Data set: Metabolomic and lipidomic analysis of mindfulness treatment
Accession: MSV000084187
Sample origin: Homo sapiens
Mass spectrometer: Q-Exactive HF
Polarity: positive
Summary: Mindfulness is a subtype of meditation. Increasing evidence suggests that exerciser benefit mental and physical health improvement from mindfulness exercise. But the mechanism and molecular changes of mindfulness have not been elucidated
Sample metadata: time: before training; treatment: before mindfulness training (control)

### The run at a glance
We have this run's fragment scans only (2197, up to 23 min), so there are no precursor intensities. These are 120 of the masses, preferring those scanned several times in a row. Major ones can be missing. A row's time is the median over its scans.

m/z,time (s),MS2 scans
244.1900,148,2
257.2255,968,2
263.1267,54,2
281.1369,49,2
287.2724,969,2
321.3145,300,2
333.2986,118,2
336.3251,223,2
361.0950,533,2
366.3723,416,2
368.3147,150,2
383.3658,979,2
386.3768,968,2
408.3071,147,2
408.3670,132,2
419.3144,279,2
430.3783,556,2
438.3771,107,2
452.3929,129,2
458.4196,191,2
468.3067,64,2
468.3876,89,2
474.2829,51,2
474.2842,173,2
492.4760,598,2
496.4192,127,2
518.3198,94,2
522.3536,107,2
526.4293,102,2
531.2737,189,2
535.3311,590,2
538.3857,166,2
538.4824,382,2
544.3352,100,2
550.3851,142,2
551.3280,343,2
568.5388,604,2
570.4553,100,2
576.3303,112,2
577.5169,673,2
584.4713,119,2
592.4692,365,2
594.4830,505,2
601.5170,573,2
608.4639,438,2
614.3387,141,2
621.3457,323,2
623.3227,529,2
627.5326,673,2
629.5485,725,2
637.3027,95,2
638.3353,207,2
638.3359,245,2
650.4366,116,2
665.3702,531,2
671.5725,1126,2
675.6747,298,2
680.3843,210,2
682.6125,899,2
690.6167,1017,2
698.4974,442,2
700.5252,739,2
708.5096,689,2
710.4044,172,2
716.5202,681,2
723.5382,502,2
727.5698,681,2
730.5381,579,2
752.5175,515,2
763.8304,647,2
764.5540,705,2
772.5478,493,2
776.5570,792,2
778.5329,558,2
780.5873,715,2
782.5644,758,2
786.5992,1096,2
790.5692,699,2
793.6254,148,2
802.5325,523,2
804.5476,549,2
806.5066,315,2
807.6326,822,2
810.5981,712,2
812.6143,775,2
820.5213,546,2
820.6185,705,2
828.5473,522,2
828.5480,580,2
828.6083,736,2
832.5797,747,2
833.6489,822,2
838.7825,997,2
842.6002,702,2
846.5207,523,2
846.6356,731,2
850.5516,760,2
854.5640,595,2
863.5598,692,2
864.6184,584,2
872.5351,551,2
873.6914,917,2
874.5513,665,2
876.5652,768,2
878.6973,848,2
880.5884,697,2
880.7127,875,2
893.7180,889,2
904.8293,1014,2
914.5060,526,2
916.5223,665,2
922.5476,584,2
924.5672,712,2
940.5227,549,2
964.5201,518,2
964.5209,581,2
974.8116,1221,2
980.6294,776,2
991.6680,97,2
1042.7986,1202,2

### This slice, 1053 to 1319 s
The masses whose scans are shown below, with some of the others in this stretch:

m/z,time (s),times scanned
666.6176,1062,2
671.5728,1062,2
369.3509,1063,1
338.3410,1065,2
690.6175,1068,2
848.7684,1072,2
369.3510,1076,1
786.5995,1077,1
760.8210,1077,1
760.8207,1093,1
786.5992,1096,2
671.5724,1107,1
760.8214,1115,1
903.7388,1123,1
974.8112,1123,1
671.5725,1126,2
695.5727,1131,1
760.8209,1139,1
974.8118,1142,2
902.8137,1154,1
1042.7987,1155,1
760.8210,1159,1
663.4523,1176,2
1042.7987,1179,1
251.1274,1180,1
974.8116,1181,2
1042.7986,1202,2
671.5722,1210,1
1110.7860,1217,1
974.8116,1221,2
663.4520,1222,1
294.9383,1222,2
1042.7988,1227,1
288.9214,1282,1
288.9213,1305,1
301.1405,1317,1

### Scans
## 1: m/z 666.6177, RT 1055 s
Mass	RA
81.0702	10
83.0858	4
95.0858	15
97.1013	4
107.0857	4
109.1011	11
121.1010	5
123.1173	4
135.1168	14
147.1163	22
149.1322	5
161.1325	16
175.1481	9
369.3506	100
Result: [M+NH4]+ of CE 18:2, C45H76O2 (rule-based lipid annotation).
Peaks: 81.0702 C6H9+ | 83.0858 C6H11+ | 95.0858 C7H11+ | 107.0857 C8H11+ | 109.1011 C8H13+ | 121.1010 C9H13+ | 123.1173 C9H15+ | 135.1168 C10H15+ | 147.1163 C11H15+ | 149.1322 C11H17+ | 161.1325 C12H17+ | 175.1481 C13H19+ | 369.3506 C27H45+

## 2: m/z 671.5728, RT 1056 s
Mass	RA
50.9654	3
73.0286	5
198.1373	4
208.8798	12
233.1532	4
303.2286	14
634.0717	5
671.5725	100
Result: Lipid CE 18:2 (C45H76O2, [M+Na]+); chains and positions are not fixed. Another ion of the same compound would help confirm this. Estimated probability 0.91.
Peaks: 73.0286 C3H5O2+ | 233.1532 C15H21O2+ | 303.2286 C18H32NaO2+ | 671.5725 C45H76NaO2+ (precursor)

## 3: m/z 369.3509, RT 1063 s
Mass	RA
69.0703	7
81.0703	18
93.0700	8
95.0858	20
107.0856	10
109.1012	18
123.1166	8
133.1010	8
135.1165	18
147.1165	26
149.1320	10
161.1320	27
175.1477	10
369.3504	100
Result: Ion formula C27H45+; adduct and structure open. Estimated probability 1.00. Class: Steroids and steroid derivatives.
Peaks: 69.0703 C5H9+ | 81.0703 C6H9+ | 93.0700 C7H9+ | 95.0858 C7H11+ | 107.0856 C8H11+ | 109.1012 C8H13+ | 123.1166 C9H15+ | 133.1010 C10H13+ | 135.1165 C10H15+ | 147.1165 C11H15+ | 149.1320 C11H17+ | 161.1320 C12H17+ | 175.1477 C13H19+ | 369.3504 C27H45+ (precursor)

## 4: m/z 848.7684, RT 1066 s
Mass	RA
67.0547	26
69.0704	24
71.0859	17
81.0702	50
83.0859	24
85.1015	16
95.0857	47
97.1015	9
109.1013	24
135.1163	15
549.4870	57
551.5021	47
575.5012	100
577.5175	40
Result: triacylglycerol; TG 50:2; C53H98O6; [M+NH4]+.
Peaks: 67.0547 C5H7+ | 69.0704 C5H9+ | 71.0859 C5H11+ | 81.0702 C6H9+ | 83.0859 C6H11+ | 85.1015 C6H13+ | 95.0857 C7H11+ | 97.1015 C7H13+ | 109.1013 C8H13+ | 135.1163 C10H15+ | 549.4870 C35H65O4+ | 551.5021 C35H67O4+ | 577.5175 C37H69O4+

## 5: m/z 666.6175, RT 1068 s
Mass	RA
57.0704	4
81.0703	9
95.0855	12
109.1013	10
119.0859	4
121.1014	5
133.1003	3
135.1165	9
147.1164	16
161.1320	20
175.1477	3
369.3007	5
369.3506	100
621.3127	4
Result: cholesteryl ester; CE 18:2; C45H76O2; [M+NH4]+. The chain is known only by its carbons and double bonds.
Peaks: 81.0703 C6H9+ | 95.0855 C7H11+ | 109.1013 C8H13+ | 121.1014 C9H13+ | 135.1165 C10H15+ | 147.1164 C11H15+ | 161.1320 C12H17+ | 369.3506 C27H45+

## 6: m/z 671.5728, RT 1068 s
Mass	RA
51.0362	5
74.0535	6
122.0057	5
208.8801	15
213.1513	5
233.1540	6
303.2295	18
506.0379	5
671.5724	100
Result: Ion formula C45H76NaO2+; adduct and structure open. This scan alone may not settle the call.

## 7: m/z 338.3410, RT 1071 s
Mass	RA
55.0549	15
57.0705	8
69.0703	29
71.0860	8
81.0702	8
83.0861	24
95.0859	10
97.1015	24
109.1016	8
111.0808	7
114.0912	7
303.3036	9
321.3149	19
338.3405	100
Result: Level 3: C22H43NO | [M+H]+ | FA 22:1 amide or isomer.
Peaks: 55.0549 C4H7+ | 57.0705 C4H9+ | 69.0703 C5H9+ | 71.0860 C5H11+ | 81.0702 C6H9+ | 83.0861 C6H11+ | 95.0859 C7H11+ | 97.1015 C7H13+ | 109.1016 C8H13+ | 114.0912 C6H12NO+ | 303.3036 C22H39+ | 321.3149 C22H41O+ | 338.3405 C22H44NO+ (precursor)

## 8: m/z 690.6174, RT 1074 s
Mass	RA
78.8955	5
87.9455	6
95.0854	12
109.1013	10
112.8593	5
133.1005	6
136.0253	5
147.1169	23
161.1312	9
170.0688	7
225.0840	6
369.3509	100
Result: cholesteryl ester; CE 20:4; C47H76O2; [M+NH4]+.
Peaks: 95.0854 C7H11+ | 109.1013 C8H13+ | 133.1005 C10H13+ | 147.1169 C11H15+ | 369.3509 C27H45+

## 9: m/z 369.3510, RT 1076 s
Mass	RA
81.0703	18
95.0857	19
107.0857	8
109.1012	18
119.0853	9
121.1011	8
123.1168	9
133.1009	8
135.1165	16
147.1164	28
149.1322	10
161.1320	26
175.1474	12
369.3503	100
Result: Ion formula C27H45+; adduct and structure open. Estimated probability 1.00. Class: Steroids and steroid derivatives.
Peaks: 81.0703 C6H9+ | 95.0857 C7H11+ | 107.0857 C8H11+ | 109.1012 C8H13+ | 119.0853 C9H11+ | 121.1011 C9H13+ | 123.1168 C9H15+ | 133.1009 C10H13+ | 135.1165 C10H15+ | 147.1164 C11H15+ | 149.1322 C11H17+ | 161.1320 C12H17+ | 175.1474 C13H19+ | 369.3503 C27H45+ (precursor)

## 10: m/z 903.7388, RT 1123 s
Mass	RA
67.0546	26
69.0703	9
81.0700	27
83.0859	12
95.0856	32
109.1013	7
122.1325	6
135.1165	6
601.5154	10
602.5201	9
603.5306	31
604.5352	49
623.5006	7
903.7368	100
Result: Best ion formula, uncertain: C57H100NaO6+. Estimated probability 0.75.
Peaks: 67.0546 C5H7+ | 69.0703 C5H9+ | 81.0700 C6H9+ | 83.0859 C6H11+ | 95.0856 C7H11+ | 109.1013 C8H13+ | 135.1165 C10H15+ | 601.5154 C37H70NaO4+ | 603.5306 C37H72NaO4+ | 623.5006 C39H68NaO4+ | 903.7368 C57H100NaO6+ (precursor)

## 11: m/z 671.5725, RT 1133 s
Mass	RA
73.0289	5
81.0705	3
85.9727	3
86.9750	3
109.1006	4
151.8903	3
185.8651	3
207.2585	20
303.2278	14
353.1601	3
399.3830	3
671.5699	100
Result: Fragments with one fitting formula: 81.0705 C6H9+, 73.0289 C3H5O2+.

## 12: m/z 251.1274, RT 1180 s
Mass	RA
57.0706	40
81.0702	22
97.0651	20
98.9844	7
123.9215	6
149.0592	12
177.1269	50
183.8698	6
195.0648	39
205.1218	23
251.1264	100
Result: Precursor loses CH2O2 to 205.1218, C4H8 to 195.0648, C2H2O3 to 177.1269. Fragments with one fitting formula: 97.0651 C6H9O+, 81.0702 C6H9+.

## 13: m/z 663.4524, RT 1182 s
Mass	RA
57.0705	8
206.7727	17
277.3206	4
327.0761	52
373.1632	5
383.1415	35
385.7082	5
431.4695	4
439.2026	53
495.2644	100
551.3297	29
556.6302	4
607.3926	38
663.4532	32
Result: Precursor loses C4H8 to 607.3926. Fragments with one fitting formula: 57.0705 C4H9+.

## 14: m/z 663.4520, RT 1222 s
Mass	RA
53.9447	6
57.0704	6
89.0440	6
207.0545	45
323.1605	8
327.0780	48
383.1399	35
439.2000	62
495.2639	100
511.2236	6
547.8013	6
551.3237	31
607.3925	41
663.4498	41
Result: Best ion formula, uncertain: C42H64O4P+. This spectrum alone may not be enough to confirm it.

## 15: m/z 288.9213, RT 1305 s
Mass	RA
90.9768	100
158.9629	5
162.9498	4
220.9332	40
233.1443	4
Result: Likely inorganic or metal-containing ion. Estimated probability 0.65.

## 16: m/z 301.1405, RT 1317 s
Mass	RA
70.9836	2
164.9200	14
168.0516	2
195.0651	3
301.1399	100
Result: Best ion formula, uncertain: C16H22NaO4+.

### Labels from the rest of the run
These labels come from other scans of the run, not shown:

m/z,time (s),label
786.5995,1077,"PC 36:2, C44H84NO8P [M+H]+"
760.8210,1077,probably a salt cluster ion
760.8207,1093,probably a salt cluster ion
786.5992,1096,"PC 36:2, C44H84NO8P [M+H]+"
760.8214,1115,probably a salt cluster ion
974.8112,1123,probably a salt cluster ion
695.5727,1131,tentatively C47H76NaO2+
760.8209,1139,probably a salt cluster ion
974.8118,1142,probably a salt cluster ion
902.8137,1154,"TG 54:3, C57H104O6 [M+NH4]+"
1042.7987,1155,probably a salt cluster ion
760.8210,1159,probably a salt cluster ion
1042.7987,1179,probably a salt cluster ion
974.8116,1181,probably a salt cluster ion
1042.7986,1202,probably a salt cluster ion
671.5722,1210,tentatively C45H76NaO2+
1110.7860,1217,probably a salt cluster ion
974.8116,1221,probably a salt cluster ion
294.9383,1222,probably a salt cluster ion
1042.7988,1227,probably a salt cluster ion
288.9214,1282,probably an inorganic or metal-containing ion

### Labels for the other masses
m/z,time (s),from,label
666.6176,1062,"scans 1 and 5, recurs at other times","CE 18:2, C45H76O2 [M+NH4]+ (perhaps background, or a peak's tail)"
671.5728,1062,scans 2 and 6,"likely CE 18:2, C45H76O2 [M+Na]+"
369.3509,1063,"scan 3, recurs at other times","C27H45+ (perhaps background, or a peak's tail)"
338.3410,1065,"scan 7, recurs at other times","tentatively FA 22:1 amide or an isomer, C22H43NO [M+H]+, usually a lab contaminant (perhaps background, or a peak's tail)"
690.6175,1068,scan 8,"CE 20:4, C47H76O2 [M+NH4]+"
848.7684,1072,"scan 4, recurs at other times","TG 50:2, C53H98O6 [M+NH4]+ (perhaps background, or a peak's tail)"
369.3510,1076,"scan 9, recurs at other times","C27H45+ (perhaps background, or a peak's tail)"
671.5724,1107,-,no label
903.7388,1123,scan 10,tentatively C57H100NaO6+
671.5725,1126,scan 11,no label
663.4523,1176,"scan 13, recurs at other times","no label (perhaps background, or a peak's tail)"
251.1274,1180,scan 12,no label
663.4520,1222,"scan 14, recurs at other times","tentatively C42H64O4P+ (perhaps background, or a peak's tail)"
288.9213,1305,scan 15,probably an inorganic or metal-containing ion
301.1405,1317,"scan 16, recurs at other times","tentatively C16H22NaO4+ (perhaps background, or a peak's tail)"